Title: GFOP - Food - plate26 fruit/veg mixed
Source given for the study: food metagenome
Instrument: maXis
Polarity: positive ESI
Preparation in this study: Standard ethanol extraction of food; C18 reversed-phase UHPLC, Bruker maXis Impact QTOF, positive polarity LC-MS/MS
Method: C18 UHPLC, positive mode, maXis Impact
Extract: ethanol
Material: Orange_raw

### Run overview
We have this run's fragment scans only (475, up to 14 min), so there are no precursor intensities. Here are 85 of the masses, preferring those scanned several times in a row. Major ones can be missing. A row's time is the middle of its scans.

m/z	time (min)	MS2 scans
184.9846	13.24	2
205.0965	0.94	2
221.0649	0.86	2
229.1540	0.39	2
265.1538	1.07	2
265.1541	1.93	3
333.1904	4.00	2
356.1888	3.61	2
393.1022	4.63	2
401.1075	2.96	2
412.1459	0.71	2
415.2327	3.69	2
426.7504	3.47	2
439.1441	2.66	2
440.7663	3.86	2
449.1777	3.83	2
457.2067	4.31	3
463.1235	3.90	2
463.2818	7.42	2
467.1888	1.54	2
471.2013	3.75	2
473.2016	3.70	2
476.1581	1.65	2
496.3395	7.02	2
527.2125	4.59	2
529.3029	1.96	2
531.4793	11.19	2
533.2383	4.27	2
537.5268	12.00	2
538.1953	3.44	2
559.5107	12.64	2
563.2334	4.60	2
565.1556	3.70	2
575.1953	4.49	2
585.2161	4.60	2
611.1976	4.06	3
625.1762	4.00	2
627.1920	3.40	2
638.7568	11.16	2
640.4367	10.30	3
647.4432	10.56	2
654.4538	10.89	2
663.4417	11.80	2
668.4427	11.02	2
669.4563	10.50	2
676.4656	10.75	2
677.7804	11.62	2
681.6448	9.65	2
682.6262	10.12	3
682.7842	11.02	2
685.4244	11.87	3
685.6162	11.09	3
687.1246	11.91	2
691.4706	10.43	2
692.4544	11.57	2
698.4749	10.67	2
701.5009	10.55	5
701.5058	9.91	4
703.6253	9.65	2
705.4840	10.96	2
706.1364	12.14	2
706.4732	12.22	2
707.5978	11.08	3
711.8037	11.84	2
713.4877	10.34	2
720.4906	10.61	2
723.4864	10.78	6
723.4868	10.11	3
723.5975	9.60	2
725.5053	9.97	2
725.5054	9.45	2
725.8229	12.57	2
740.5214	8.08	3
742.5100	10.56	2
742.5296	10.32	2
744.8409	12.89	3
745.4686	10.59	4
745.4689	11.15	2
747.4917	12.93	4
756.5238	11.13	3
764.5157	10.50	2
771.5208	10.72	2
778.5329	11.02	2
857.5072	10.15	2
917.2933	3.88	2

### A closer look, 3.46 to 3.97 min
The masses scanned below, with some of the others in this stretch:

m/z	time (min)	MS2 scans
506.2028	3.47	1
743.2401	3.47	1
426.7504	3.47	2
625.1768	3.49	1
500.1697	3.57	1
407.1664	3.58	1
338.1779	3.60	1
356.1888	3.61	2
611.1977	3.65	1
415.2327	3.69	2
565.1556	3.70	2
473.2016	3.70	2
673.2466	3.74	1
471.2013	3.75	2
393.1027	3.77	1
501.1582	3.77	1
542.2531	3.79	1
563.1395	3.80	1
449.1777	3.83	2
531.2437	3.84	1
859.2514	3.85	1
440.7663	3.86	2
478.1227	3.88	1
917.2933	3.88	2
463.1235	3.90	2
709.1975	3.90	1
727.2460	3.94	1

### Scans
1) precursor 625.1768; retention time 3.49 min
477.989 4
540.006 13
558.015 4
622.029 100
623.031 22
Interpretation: Composition C28H33O16+; not identified further. Some main peaks are unassigned, so the spectrum may be mixed.

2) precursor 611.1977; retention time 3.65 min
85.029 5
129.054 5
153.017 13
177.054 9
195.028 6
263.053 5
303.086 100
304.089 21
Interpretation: Tentatively Hesperidin, COc1ccc(C2CC(=O)c3c(O)cc(OC4OC(COC5OC(C)C(O)C(O)C5O)C(O)C(O)C4O)cc3O2)cc1O or a related isomer (C28H34O15, [M+H]+). Likely class: Flavonoids.
Peaks:
- 303.086 C16H15O6+
- 263.053 C13H11O6+
- 195.028 C9H7O5+
- 177.054 C10H9O3+
- 153.017 C7H5O4+
- 129.054 C6H9O3+
- 85.029 C4H5O2+

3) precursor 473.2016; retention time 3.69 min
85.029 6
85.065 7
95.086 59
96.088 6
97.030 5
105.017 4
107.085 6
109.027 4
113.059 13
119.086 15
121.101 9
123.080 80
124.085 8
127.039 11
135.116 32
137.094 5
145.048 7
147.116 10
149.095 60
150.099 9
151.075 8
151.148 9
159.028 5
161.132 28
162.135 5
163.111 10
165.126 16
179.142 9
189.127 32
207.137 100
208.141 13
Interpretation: Composition C22H33O11+; not identified further.
Peaks:
- 207.137 C13H19O2+
- 189.127 C13H17O+
- 179.142 C12H19O+
- 165.126 C11H17O+
- 163.111 C11H15O+
- 161.132 C12H17+
- 159.028 C6H7O5+
- 151.148 C11H19+
- 151.075 C9H11O2+
- 149.095 C10H13O+
- 147.116 C11H15+
- 145.048 C6H9O4+
- 137.094 C9H13O+
- 135.116 C10H15+
- 127.039 C6H7O3+
- 123.080 C8H11O+
- 121.101 C9H13+
- 119.086 C9H11+
- 113.059 C6H9O2+
- 109.027 C6H5O2+
- 107.085 C8H11+
- 105.017 C3H5O4+
- 95.086 C7H11+
- 85.065 C5H9O+
- 85.029 C4H5O2+

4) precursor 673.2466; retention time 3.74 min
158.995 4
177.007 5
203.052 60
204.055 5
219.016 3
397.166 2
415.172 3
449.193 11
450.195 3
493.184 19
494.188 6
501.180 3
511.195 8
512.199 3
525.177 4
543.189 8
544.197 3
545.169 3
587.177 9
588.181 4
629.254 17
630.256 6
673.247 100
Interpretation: Tentatively CC1(C)OC2CC(=O)OCC23C1CC(=O)C1(C)C3CCC(C)(C(OC2OC(CO)C(O)C(O)C2O)c2ccoc2)C12OC2C(=O)O or a related isomer (C32H42O14, [M+Na]+). Likely class: Prenol lipids.
Peaks:
- 673.247 precursor
- 629.254 C31H42NaO12+
- 543.189 C28H31O11+
- 203.052 C6H12NaO6+

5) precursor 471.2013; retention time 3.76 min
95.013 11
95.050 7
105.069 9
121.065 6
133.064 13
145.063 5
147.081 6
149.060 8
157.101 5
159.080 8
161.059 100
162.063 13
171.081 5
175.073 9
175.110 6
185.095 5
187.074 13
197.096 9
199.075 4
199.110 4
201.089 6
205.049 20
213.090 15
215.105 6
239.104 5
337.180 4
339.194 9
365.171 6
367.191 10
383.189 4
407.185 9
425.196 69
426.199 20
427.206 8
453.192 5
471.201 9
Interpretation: [M+H]+ of C26H30O8. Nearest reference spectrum Limonin, CC1(C)OC2CC(=O)OCC23C1CC(=O)C1(C)C3CCC2(C)C(c3ccoc3)OC(=O)C3OC321; the fit is partial, so an isomer is as likely. Compound class: Lipids and lipid-like molecules > Prenol lipids.
Peaks:
- 471.201 precursor
- 453.192 C26H29O7+
- 427.206 C25H31O6+
- 425.196 C25H29O6+
- 407.185 C25H27O5+
- 367.191 C23H27O4+
- 365.171 C23H25O4+
- 339.194 C22H27O3+
- 337.180 C22H25O3+
- 215.105 C14H15O2+
- 213.090 C14H13O2+
- 205.049 C11H9O4+
- 201.089 C13H13O2+
- 197.096 C14H13O+
- 187.074 C12H11O2+
- 175.073 C11H11O2+
- 161.059 C10H9O2+
- 159.080 C11H11O+
- 157.101 C12H13+
- 149.060 C9H9O2+
- 147.081 C10H11O+
- 133.064 C9H9O+
- 121.065 C8H9O+
- 105.069 C8H9+
- 95.050 C6H7O+
- 95.013 C5H3O2+

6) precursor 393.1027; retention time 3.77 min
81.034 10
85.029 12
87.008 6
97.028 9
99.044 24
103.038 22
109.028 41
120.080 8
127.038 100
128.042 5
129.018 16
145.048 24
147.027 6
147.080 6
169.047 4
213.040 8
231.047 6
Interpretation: Composition C15H21O12+; not identified further.
Peaks:
- 231.047 C9H11O7+
- 213.040 C9H9O6+
- 147.080 C10H11O+
- 147.027 C5H7O5+
- 145.048 C6H9O4+
- 129.018 C5H5O4+
- 127.038 C6H7O3+
- 109.028 C6H5O2+
- 103.038 C4H7O3+
- 99.044 C5H7O2+
- 97.028 C5H5O2+
- 87.008 C3H3O3+
- 85.029 C4H5O2+
- 81.034 C5H5O+

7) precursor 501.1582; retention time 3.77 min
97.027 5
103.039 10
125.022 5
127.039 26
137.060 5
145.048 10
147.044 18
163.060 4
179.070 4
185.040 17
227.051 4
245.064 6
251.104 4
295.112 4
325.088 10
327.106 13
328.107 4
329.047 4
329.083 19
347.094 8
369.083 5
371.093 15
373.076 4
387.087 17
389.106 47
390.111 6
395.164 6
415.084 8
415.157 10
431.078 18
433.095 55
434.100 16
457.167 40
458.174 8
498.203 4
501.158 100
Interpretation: C20H30NaO13+; most likely C20H30O13 as [M+Na]+. No structure assigned.
Peaks:
- 501.158 precursor
- 457.167 C19H30NaO11+
- 433.095 C15H22NaO13+
- 431.078 C15H20NaO13+
- 395.164 C18H28NaO8+
- 387.087 C14H20NaO11+
- 295.112 C13H20NaO6+
- 227.051 C8H12NaO6+
- 179.070 C10H11O3+
- 163.060 C6H11O5+
- 147.044 C9H7O2+
- 145.048 C6H9O4+
- 137.060 C8H9O2+
- 127.039 C6H7O3+
- 125.022 C6H5O3+
- 103.039 C4H7O3+
- 97.027 C5H5O2+

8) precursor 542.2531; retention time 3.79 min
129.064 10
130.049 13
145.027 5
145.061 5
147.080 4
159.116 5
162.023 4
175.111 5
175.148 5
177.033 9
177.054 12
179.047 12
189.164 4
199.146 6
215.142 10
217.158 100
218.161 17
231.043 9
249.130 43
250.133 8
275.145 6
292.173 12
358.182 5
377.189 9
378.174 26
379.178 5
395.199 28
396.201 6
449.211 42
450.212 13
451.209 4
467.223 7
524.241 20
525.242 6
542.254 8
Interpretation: C25H40N3O8S+; most likely C25H39N3O8S as [M+H]+. No structure assigned. Likely class: Carboxylic acids and derivatives.
Peaks:
- 542.254 precursor
- 524.241 C25H38N3O7S+
- 449.211 C23H33N2O5S+
- 395.199 C20H31N2O4S+
- 378.174 C20H28NO4S+
- 275.145 C17H23OS+
- 217.158 C15H21O+
- 215.142 C15H19O+
- 199.146 C15H19+
- 189.164 C14H21+
- 177.054 C10H9O3+
- 175.148 C13H19+
- 175.111 C12H15O+
- 162.023 C5H8NO3S+
- 159.116 C12H15+
- 147.080 C10H11O+
- 145.061 C5H9N2O3+
- 145.027 C9H5O2+
- 130.049 C5H8NO3+
- 129.064 C5H9N2O2+

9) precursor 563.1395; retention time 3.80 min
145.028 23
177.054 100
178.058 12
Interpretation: Tentative composition C26H27O14+.
Peaks:
- 177.054 C10H9O3+
- 145.028 C9H5O2+
Candidates for C26H26O14 [M+H]+, with the chance of each:
- COc1cc(C=CC(=O)OC(C(=O)O)C(O)C(OC(=O)C=Cc2ccc(O)c(OC)c2)C(O)C(=O)O)ccc1O, p=26%
- COc1cc(C=CC(=O)OC(C(=O)O)C(O)C(O)C(OC(=O)C=Cc2ccc(O)c(OC)c2)C(=O)O)ccc1O (in silico), p=9%
- something else, p=65%

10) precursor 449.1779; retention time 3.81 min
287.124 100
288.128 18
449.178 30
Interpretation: C21H30NaO9+; most likely C21H30O9 as [M+Na]+. No structure assigned.
Peaks:
- 449.178 precursor
- 287.124 C15H20NaO4+

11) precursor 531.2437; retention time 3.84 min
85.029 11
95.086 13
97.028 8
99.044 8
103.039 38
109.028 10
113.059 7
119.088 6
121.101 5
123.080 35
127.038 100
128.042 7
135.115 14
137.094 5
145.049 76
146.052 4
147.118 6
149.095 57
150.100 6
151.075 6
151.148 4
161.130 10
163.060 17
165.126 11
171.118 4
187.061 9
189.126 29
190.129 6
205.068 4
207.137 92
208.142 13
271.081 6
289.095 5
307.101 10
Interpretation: C25H39O12+; most likely C25H38O12 as [M+H]+. No structure assigned.
Peaks:
- 307.101 C12H19O9+
- 271.081 C12H15O7+
- 207.137 C13H19O2+
- 205.068 C8H13O6+
- 189.126 C13H17O+
- 187.061 C8H11O5+
- 171.118 C13H15+
- 165.126 C11H17O+
- 163.060 C6H11O5+
- 151.148 C11H19+
- 151.075 C9H11O2+
- 149.095 C10H13O+
- 147.118 C11H15+
- 145.049 C6H9O4+
- 137.094 C9H13O+
- 135.115 C10H15+
- 127.038 C6H7O3+
- 123.080 C8H11O+
- 121.101 C9H13+
- 113.059 C6H9O2+
- 109.028 C6H5O2+
- 103.039 C4H7O3+
- 99.044 C5H7O2+
- 97.028 C5H5O2+
- 95.086 C7H11+
- 85.029 C4H5O2+

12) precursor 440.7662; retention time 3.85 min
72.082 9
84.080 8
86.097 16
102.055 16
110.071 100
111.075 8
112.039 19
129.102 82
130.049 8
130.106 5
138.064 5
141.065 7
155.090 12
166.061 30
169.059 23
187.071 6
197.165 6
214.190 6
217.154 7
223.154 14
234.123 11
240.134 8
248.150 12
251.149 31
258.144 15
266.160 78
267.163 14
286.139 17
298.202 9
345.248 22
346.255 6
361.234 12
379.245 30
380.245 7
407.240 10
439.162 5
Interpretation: Small ions: 102.055 C4H8NO2+, 86.097 C5H12N+, 84.080 C5H10N+, 72.082 C4H10N+. Often a marker: 86.097 (leucine or isoleucine immonium); isomers are possible. No confident formula. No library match.

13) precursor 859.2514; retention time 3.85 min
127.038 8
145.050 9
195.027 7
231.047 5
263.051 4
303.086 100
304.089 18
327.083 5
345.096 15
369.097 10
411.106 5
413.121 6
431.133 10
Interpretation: C37H47O23+; most likely C37H46O23 as [M+H]+. No structure assigned. Likely class: Flavonoids.
Peaks:
- 431.133 C22H23O9+
- 413.121 C22H21O8+
- 411.106 C22H19O8+
- 369.097 C20H17O7+
- 345.096 C18H17O7+
- 327.083 C18H15O6+
- 303.086 C16H15O6+
- 231.047 C9H11O7+
- 195.027 C9H7O5+
- 145.050 C6H9O4+
- 127.038 C6H7O3+

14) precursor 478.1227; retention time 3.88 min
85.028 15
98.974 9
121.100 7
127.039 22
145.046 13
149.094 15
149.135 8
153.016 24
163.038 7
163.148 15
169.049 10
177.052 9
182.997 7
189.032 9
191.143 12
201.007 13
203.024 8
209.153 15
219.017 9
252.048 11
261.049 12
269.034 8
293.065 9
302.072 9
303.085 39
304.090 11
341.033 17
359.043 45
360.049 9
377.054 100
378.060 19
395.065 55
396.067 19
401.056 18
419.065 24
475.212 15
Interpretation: Small ions: 163.148 C12H19+, 85.028 C4H5O2+. No confident formula. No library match.

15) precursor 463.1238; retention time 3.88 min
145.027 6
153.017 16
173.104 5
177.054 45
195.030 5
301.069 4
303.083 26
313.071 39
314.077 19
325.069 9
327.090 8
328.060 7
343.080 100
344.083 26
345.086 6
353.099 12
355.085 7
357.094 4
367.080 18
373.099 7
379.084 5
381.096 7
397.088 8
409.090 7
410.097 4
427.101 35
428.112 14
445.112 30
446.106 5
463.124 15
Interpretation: Composition C22H23O11+; not identified further. Likely class: Flavonoids.
Peaks:
- 463.124 precursor
- 445.112 C22H21O10+
- 427.101 C22H19O9+
- 409.090 C22H17O8+
- 397.088 C21H17O8+
- 381.096 C21H17O7+
- 367.080 C20H15O7+
- 357.094 C19H17O7+
- 353.099 C20H17O6+
- 343.080 C18H15O7+
- 325.069 C18H13O6+
- 313.071 C17H13O6+
- 303.083 C16H15O6+
- 301.069 C16H13O6+
- 177.054 C10H9O3+
- 153.017 C7H5O4+
- 145.027 C9H5O2+

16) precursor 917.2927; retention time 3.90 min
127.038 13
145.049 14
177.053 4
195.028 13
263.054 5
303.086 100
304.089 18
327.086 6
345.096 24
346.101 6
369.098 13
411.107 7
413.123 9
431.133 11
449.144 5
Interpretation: Composition C40H53O24+; not identified further.
Peaks:
- 449.144 C22H25O10+
- 431.133 C22H23O9+
- 413.123 C22H21O8+
- 411.107 C22H19O8+
- 369.098 C20H17O7+
- 345.096 C18H17O7+
- 327.086 C18H15O6+
- 303.086 C16H15O6+
- 263.054 C13H11O6+
- 195.028 C9H7O5+
- 177.053 C10H9O3+
- 145.049 C6H9O4+
- 127.038 C6H7O3+

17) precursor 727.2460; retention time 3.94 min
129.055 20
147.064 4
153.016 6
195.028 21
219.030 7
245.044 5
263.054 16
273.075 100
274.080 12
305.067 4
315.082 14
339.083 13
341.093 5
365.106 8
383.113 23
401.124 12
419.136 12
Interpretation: C33H43O18+; most likely C33H42O18 as [M+H]+. No structure assigned. Likely class: Flavonoids.
Peaks:
- 419.136 C14H27O14+
- 365.106 C14H21O11+
- 339.083 C19H15O6+
- 315.082 C17H15O6+
- 305.067 C15H13O7+
- 273.075 C15H13O5+
- 263.054 C13H11O6+
- 245.044 C13H9O5+
- 219.030 C11H7O5+
- 195.028 C9H7O5+
- 153.016 C7H5O4+
- 147.064 C6H11O4+
- 129.055 C6H9O3+
Candidates for C33H42O18 [M+H]+, with the chance of each:
- Naringin 6''-rhamnoside, CC1OC(OCC2OC(Oc3cc(O)c4c(c3)OC(c3ccc(O)cc3)CC4=O)C(OC3OC(C)C(O)C(O)C3O)C(O)C2O)C(O)C(O)C1O, p=16%
- CC1OC(OC2C(OC3C(Oc4cc(O)c5c(c4)OC(c4ccc(O)cc4)CC5=O)OC(CO)C(O)C3O)OC(C)C(O)C2O)C(O)C(O)C1O (in silico), p=4%
- something else, p=80%

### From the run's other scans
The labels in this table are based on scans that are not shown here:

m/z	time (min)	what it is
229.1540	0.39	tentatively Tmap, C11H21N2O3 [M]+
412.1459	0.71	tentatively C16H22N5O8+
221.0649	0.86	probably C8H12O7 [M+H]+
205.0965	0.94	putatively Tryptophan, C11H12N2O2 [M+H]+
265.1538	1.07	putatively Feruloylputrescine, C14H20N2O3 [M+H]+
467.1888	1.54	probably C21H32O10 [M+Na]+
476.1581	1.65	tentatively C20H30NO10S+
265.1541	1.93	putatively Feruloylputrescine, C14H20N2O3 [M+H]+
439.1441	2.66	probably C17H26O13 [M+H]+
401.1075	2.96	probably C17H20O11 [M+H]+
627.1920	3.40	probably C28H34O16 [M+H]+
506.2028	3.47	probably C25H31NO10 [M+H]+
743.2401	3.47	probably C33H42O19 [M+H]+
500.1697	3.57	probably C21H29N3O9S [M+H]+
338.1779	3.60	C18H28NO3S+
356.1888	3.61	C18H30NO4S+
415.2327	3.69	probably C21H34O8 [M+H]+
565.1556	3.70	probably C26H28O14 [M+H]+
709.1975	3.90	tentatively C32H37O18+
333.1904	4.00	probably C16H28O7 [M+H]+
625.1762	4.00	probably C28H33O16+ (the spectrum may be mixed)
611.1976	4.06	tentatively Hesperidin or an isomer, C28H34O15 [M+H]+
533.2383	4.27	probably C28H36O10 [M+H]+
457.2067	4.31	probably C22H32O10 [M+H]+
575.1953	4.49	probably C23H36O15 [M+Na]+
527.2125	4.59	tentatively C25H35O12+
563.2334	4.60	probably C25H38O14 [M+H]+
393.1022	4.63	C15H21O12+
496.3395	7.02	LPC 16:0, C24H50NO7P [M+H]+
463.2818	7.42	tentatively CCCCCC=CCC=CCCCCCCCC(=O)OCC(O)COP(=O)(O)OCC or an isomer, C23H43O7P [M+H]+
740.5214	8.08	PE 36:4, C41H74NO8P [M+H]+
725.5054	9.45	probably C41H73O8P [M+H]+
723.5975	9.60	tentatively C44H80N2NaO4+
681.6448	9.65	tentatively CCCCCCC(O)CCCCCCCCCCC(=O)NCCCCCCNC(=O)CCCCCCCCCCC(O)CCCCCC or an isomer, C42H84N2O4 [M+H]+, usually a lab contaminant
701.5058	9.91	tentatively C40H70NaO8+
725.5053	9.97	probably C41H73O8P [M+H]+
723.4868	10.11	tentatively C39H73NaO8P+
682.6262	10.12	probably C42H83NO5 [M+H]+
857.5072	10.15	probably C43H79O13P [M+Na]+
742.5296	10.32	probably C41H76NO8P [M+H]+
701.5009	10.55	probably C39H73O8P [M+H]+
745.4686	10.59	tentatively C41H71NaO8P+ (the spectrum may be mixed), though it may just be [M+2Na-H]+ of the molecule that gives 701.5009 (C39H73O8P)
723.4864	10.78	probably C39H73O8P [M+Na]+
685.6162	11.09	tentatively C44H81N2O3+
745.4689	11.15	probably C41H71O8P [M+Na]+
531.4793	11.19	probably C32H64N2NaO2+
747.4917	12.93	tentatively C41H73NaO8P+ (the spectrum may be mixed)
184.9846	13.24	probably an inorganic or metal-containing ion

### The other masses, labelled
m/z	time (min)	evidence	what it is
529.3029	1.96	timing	probably [2M+H]+ of the molecule that gives 265.1541 (putatively Feruloylputrescine)
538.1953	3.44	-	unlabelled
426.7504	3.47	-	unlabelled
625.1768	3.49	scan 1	probably C28H33O16+ (the spectrum may be mixed)
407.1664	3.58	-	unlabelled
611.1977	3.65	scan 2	tentatively Hesperidin or an isomer, C28H34O15 [M+H]+
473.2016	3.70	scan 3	C22H33O11+
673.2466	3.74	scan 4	tentatively CC1(C)OC2CC(=O)OCC23C1CC(=O)C1(C)C3CCC(C)(C(OC2OC(CO)C(O)C(O)C2O)c2ccoc2)C12OC2C(=O)O or an isomer, C32H42O14 [M+Na]+
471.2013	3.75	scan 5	tentatively Limonin or an isomer, C26H30O8 [M+H]+
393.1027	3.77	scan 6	C15H21O12+
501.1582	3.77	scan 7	probably C20H30O13 [M+Na]+
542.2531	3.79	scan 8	probably C25H39N3O8S [M+H]+
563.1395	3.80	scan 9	tentatively C26H27O14+
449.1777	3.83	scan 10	probably C21H30O9 [M+Na]+
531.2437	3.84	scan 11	probably C25H38O12 [M+H]+
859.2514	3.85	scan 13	probably C37H46O23 [M+H]+
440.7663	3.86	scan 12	unlabelled
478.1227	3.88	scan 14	unlabelled
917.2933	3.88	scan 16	C40H53O24+
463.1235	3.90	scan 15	C22H23O11+
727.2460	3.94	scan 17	probably C33H42O18 [M+H]+
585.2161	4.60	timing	probably [M+Na]+ of the molecule that gives 563.2334 (C25H38O14)
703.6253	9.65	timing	probably [M+Na]+ of the molecule that gives 681.6448 (C42H84N2O4), usually a lab contaminant
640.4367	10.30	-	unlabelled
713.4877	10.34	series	probably a PEG-type polymer or detergent, one of a series 44.026 Da apart in neutral mass
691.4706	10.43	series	probably a PEG-type polymer or detergent, one of a series 44.026 Da apart in neutral mass
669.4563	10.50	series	probably a PEG-type polymer or detergent, one of a series 44.026 Da apart in neutral mass
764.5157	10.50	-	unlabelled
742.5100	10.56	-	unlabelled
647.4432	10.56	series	probably a PEG-type polymer or detergent, one of a series 44.026 Da apart in neutral mass
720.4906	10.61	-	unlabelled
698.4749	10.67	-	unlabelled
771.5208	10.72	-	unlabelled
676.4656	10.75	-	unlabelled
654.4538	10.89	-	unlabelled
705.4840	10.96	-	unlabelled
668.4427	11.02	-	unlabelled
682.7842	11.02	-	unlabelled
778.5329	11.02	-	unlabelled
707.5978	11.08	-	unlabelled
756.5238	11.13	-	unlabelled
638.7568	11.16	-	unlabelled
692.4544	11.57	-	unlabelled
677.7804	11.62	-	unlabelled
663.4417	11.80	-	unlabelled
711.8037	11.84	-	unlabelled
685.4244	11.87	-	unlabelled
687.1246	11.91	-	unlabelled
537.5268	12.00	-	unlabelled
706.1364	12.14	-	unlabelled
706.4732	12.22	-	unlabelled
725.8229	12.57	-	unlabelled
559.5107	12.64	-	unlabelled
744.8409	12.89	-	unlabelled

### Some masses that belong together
- At 1.93 min, 2 masses probably come from one molecule, putatively Feruloylputrescine (C14H20N2O3): 265.1541 [M+H]+ and 529.3029 [2M+H]+.
- At 4.60 min, 2 masses probably come from one molecule, C25H38O14: 563.2334 [M+H]+ and 585.2161 [M+Na]+.
- At 9.65 min, 2 masses probably come from one molecule, tentatively CCCCCCC(O)CCCCCCCCCCC(=O)NCCCCCCNC(=O)CCCCCCCCCCC(O)CCCCCC or an isomer (C42H84N2O4), usually a lab contaminant: 681.6448 [M+H]+ and 703.6253 [M+Na]+.